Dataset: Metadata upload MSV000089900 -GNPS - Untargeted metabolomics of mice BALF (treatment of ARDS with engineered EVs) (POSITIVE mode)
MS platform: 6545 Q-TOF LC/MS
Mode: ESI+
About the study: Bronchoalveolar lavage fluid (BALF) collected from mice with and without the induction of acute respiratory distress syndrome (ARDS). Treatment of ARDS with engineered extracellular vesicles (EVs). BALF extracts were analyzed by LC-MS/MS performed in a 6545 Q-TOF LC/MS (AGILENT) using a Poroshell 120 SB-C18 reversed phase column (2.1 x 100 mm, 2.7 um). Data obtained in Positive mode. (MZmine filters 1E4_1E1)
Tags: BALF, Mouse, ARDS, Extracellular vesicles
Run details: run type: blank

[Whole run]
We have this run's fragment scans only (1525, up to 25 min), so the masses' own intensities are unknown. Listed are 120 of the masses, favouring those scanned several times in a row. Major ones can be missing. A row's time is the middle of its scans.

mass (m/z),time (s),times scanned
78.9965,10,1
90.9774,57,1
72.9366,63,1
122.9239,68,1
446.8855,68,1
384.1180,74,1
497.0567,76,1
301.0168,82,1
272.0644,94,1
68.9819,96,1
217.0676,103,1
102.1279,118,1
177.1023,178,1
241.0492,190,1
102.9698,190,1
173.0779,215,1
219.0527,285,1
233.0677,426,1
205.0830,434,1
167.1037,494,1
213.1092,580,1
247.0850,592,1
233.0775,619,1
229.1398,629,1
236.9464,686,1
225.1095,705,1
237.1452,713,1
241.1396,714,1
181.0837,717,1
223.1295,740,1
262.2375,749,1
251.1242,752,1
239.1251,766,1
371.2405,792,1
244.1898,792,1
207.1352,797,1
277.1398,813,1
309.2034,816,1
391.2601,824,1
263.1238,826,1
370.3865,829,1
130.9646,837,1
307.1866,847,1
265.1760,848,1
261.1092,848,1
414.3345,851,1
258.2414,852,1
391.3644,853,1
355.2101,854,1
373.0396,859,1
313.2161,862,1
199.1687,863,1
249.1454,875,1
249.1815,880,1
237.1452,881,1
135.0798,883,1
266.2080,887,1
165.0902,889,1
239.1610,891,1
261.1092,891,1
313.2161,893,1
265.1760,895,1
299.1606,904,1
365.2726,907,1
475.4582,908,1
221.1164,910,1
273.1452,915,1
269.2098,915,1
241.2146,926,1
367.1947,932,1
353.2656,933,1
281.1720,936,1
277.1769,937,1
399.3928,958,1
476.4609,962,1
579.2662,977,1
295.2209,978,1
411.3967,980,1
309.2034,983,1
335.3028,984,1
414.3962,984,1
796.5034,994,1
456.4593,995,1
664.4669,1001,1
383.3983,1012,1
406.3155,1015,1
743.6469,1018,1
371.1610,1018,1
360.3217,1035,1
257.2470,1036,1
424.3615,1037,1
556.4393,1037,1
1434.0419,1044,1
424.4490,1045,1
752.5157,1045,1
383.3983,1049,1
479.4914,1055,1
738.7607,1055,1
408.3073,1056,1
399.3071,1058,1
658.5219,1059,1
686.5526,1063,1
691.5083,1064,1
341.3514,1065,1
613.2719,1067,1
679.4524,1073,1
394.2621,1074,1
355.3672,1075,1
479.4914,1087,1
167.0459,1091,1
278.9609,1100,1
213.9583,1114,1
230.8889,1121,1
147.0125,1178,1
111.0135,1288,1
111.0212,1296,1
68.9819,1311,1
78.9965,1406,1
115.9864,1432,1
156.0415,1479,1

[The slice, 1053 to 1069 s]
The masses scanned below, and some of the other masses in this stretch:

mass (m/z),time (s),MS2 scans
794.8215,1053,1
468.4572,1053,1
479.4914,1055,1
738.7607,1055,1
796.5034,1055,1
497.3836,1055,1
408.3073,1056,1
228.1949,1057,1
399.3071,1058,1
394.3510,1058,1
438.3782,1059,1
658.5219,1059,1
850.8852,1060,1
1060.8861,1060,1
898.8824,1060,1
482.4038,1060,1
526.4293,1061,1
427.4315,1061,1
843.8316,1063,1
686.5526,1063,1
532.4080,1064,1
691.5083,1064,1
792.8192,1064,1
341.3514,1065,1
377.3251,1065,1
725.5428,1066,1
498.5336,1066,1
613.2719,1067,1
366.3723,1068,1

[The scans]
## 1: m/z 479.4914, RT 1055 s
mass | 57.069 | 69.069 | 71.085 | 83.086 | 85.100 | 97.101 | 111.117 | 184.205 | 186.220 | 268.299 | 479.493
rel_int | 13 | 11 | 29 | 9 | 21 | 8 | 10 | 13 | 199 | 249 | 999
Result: Likely formula C31H62N2O ([M+H]+, ion C31H63N2O+). (p = 0.94).
Structure candidates for C31H62N2O [M+H]+, most likely first: 0.19 CCCCCCCCC=CCCCCCCCCNC(=O)NCCCCCCCCCCCC (in silico); 0.81 something else

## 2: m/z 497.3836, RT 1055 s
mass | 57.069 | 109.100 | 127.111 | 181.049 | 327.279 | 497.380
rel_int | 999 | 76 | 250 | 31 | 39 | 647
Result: Fragment formulas: 127.111 C8H15O+, 109.100 C8H13+, 57.069 C4H9+. [M+H-H2O]+ of C29H54O7; a weak lead is CCCCC(CC)C(=O)OCC(CO)(COC(=O)C(CC)CCCC)COC(=O)C(CC)CCCC or something close to it. (p = 0.51).
Structure candidates for C29H54O7 [M+H-H2O]+, most likely first: 0.30 CCCCC(CC)C(=O)OCC(CO)(COC(=O)C(CC)CCCC)COC(=O)C(CC)CCCC; 0.05 CCCC(CCC)C(=O)OCC(CO)(COC(=O)C(CCC)CCC)COC(=O)C(CCC)CCC (in silico); 0.65 something else

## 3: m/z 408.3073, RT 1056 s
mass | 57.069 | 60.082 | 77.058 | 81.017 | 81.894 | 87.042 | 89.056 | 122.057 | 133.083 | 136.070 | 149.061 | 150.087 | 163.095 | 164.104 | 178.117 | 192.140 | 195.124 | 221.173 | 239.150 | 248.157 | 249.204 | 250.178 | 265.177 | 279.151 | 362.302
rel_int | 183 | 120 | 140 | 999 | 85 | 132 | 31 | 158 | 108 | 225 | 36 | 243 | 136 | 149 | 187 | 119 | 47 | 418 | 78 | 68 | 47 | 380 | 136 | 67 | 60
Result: Not annotated.

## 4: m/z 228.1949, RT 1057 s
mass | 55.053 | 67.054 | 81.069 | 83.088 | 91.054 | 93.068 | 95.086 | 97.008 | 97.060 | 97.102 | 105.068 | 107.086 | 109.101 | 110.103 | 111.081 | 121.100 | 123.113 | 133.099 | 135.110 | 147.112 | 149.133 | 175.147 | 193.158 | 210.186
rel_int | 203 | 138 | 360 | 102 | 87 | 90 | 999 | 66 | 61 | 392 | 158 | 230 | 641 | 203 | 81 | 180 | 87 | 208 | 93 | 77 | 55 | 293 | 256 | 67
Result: Fragments: 109.101 C8H13+, 97.102 C7H13+, 95.086 C7H11+. The ion is C13H26NO2+. (p = 1.00)

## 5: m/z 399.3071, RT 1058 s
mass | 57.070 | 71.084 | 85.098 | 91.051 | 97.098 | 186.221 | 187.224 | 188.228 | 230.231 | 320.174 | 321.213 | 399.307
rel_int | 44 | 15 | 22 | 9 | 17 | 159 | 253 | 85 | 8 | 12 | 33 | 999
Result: The ion is C21H44NaO5+. This ion alone may not settle the call.

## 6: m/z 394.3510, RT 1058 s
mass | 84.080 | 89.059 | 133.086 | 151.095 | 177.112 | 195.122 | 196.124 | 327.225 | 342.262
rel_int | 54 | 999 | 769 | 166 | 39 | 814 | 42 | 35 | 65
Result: Likely formula C21H44O5 ([M+NH4]+, ion C21H48NO5+). (p = 0.97). Likely class: Organooxygen compounds.
Structure candidates for C21H44O5 [M+NH4]+, most likely first: 0.13 2-[2-[2-(2-tridecoxyethoxy)ethoxy]ethoxy]ethanol, CCCCCCCCCCCCCOCCOCCOCCOCCO; 0.06 2-[2-[2-(2-tridecan-7-yloxyethoxy)ethoxy]ethoxy]ethanol, CCCCCCC(CCCCCC)OCCOCCOCCOCCO; 0.04 CCCCCCCCCCCC(C)OCCOCCOCCOCCO (in silico); 0.77 something else

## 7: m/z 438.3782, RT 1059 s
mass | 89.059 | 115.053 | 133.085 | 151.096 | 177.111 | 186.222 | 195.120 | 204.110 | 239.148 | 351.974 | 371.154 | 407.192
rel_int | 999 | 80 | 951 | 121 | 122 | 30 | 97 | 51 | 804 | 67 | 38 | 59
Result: Assigned product ions: 239.148 C10H23O6+, 151.096 C6H15O4+, 115.053 C9H7+. Likely formula C23H48O6 ([M+NH4]+, ion C23H52NO6+). (p = 0.88). Likely class: Organooxygen compounds.
Structure candidates for C23H48O6 [M+NH4]+, most likely first: 0.20 2-[2-[2-[2-(2-tridecoxyethoxy)ethoxy]ethoxy]ethoxy]ethanol, CCCCCCCCCCCCCOCCOCCOCCOCCOCCO; 0.11 CCCCCCCCCCCC(C)OCCOCCOCCOCCOCCO (in silico); 0.69 something else

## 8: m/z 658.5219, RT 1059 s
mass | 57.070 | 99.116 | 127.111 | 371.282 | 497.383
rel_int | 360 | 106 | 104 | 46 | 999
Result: Fragment formulas: 497.383 C29H53O6+, 57.070 C4H9+. Likely formula C37H68O8 ([M+NH4]+, ion C37H72NO8+). (p = 0.89). Likely class: Carboxylic acids and derivatives.
Structure candidates for C37H68O8 [M+NH4]+, most likely first: 0.43 CCCCC(CC)C(=O)OCC(COC(=O)C(CC)CCCC)(COC(=O)C(CC)CCCC)COC(=O)C(CC)CCCC; 0.13 CCCC(CCC)C(=O)OCC(COC(=O)C(CCC)CCC)(COC(=O)C(CCC)CCC)COC(=O)C(CCC)CCC; 0.05 CC(C)C(C(=O)OCC(COC(=O)C(C(C)C)C(C)C)(COC(=O)C(C(C)C)C(C)C)COC(=O)C(C(C)C)C(C)C)C(C)C; 0.04 [3-octanoyloxy-2,2-bis(octanoyloxymethyl)propyl] octanoate, CCCCCCCC(=O)OCC(COC(=O)CCCCCCC)(COC(=O)CCCCCCC)COC(=O)CCCCCCC; 0.35 something else

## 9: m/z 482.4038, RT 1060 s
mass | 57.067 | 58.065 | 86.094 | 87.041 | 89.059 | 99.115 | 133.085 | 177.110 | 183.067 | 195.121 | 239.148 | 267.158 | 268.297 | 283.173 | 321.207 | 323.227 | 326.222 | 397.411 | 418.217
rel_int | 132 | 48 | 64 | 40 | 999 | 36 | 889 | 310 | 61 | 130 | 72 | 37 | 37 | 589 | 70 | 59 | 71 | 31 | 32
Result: Assigned ions: 283.173 C12H27O7+, 195.121 C8H19O5+. Likely formula C25H52O7 ([M+NH4]+, ion C25H56NO7+). (p = 0.80).
Structure candidates for C25H52O7 [M+NH4]+, most likely first: 0.13 CCCCCCCCCCCCCOCCOCCOCCOCCOCCOCCO; 0.07 CCCCCCCCCCCC(C)OCCOCCOCCOCCOCCOCCO (in silico); 0.80 something else

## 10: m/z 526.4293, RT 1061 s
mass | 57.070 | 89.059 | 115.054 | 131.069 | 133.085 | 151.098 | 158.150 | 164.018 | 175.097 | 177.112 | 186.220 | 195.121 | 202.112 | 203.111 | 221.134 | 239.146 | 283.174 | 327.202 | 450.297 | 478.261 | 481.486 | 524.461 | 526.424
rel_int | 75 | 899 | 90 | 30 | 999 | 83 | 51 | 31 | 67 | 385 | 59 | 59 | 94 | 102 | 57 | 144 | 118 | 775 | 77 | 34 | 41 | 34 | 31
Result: Peaks explained: 327.202 C14H31O8+, 239.146 C10H23O6+. Likely formula C27H56O8 ([M+NH4]+, ion C27H60NO8+). (p = 0.96). Likely class: Organooxygen compounds.
Structure candidates for C27H56O8 [M+NH4]+, most likely first: 0.19 CCCCCCCCCCCCCOCCOCCOCCOCCOCCOCCOCCO; 0.10 CCCCCCCCCCCC(C)OCCOCCOCCOCCOCCOCCOCCO (in silico); 0.71 something else

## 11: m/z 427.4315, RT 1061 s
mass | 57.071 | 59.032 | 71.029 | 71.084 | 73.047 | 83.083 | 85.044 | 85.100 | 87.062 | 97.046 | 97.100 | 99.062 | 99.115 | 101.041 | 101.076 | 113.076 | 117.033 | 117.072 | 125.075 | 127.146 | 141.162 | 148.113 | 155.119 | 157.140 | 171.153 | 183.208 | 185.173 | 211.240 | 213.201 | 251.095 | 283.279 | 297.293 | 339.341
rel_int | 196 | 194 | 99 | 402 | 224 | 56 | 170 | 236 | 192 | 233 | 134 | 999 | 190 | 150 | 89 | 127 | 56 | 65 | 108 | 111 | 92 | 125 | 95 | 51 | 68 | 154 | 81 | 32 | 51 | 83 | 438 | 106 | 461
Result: Unassigned.

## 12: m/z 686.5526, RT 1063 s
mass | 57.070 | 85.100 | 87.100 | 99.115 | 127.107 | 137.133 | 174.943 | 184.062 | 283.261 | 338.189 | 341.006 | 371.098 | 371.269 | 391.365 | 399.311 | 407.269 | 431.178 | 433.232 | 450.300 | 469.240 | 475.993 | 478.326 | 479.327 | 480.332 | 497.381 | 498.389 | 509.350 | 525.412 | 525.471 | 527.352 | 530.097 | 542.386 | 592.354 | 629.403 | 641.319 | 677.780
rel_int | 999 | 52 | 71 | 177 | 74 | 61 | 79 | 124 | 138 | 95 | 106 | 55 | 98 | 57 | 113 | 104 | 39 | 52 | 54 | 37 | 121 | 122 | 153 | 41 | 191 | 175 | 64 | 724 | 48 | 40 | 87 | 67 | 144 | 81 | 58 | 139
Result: Likely formula C39H72O8 ([M+NH4]+, ion C39H76NO8+). A better scan would help confirm this. (p = 0.82).
Structure candidates for C39H72O8 [M+NH4]+, most likely first: 0.10 CCCCCCCCCC(=O)OCC(COC(=O)C(CC)CCCC)(COC(=O)C(CC)CCCC)COC(=O)C(CC)CCCC (in silico); 0.90 something else

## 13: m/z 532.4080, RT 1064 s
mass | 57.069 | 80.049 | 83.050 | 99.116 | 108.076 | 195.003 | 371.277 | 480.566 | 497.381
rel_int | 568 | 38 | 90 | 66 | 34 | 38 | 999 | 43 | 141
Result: No annotation.

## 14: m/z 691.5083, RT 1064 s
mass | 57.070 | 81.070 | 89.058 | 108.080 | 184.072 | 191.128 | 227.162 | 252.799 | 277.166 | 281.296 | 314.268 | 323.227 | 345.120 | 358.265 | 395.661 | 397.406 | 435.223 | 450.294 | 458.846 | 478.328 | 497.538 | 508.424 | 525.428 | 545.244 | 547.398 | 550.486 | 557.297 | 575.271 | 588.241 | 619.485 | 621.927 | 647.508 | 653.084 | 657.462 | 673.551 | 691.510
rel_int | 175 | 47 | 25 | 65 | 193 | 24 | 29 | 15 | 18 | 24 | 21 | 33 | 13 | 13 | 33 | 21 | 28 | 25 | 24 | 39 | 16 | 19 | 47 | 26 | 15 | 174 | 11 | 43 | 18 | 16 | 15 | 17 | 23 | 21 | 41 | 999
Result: Elutes with scan 12, and the two masses fit one molecule, C39H72O8, as [M+NH4]+ there and [M+Na]+ here. From this scan alone: Losses from the precursor: C2H8NO4P to 550.486.

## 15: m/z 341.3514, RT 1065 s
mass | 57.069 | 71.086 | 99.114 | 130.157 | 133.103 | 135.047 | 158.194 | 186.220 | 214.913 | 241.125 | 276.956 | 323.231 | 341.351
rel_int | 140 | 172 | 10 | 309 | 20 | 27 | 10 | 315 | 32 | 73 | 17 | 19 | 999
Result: No confident match or formula.

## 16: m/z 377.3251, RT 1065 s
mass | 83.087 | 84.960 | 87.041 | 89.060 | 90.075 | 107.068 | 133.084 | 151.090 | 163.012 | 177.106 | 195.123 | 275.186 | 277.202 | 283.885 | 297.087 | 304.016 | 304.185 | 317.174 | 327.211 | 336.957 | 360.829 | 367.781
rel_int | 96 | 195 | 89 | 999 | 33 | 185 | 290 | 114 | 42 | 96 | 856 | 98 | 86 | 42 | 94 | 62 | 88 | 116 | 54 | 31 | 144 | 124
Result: Tentative composition C21H45O5+. A better scan would help confirm this. (p = 0.78).
Structure candidates for C21H44O5 [M+H]+, most likely first: 0.32 2-[2-[2-(2-tridecoxyethoxy)ethoxy]ethoxy]ethanol, CCCCCCCCCCCCCOCCOCCOCCOCCO; 0.68 something else

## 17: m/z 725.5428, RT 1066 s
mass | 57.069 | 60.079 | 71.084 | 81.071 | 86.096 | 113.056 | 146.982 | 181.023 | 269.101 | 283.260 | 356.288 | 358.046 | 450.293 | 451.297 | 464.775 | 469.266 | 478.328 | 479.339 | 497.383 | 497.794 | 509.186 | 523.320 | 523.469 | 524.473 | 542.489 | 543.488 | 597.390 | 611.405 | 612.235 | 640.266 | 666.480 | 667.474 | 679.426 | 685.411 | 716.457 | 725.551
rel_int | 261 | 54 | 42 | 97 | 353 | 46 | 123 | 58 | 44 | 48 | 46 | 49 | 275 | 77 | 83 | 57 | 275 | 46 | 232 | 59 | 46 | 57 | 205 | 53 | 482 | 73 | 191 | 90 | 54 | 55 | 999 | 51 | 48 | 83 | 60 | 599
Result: No confident match or formula.

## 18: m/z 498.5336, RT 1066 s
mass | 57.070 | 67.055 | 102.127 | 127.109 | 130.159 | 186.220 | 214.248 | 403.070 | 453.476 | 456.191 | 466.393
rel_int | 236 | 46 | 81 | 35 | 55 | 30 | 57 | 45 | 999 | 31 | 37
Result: Losses from the precursor: C2H7N to 453.476. Formula candidates: C31H68N3O+ 0.11.

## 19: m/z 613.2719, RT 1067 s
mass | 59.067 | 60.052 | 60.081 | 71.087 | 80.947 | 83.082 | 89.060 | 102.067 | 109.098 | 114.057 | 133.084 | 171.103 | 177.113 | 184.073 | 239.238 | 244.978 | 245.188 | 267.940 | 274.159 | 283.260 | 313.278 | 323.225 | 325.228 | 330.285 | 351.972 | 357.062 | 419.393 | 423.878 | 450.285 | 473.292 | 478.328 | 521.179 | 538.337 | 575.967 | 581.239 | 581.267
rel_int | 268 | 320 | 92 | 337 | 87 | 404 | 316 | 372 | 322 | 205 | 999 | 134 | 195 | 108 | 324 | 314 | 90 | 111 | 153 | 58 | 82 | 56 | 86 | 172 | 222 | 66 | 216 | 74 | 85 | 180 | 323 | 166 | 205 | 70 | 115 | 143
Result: Unassigned.

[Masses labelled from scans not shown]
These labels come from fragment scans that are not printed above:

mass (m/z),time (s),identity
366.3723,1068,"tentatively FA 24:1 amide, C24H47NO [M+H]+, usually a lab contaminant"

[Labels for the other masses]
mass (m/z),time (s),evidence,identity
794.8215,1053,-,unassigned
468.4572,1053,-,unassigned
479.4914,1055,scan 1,probably C31H62N2O [M+H]+
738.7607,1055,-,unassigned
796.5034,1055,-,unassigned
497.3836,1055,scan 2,"tentatively CCCCC(CC)C(=O)OCC(CO)(COC(=O)C(CC)CCCC)COC(=O)C(CC)CCCC or an isomer, C29H54O7 [M+H-H2O]+, usually a lab contaminant"
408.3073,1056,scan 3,unassigned
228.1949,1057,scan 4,C13H26NO2+
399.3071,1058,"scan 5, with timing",probably [M+Na]+ of the molecule that gives 394.3510 (C21H44O5)
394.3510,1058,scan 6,probably C21H44O5 [M+NH4]+
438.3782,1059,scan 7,probably C23H48O6 [M+NH4]+
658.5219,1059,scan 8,probably C37H68O8 [M+NH4]+
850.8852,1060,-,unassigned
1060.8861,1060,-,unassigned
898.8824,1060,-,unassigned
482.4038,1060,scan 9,probably C25H52O7 [M+NH4]+
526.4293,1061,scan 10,probably C27H56O8 [M+NH4]+
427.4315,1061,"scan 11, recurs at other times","unassigned (perhaps background, or a peak's tail)"
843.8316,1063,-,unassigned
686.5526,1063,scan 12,probably C39H72O8 [M+NH4]+
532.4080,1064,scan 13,unassigned
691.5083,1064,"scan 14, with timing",probably [M+Na]+ of the molecule that gives 686.5526 (C39H72O8)
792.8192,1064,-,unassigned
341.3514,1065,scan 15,unassigned
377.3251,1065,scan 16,tentatively C21H45O5+
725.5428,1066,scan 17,unassigned
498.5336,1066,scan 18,unassigned
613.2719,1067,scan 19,unassigned

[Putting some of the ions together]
- At 1058 s, 2 masses probably come from one molecule, C21H44O5: 394.3510 [M+NH4]+ and 399.3071 [M+Na]+.
- At 1063 s, 2 masses probably come from one molecule, C39H72O8: 686.5526 [M+NH4]+ and 691.5083 [M+Na]+.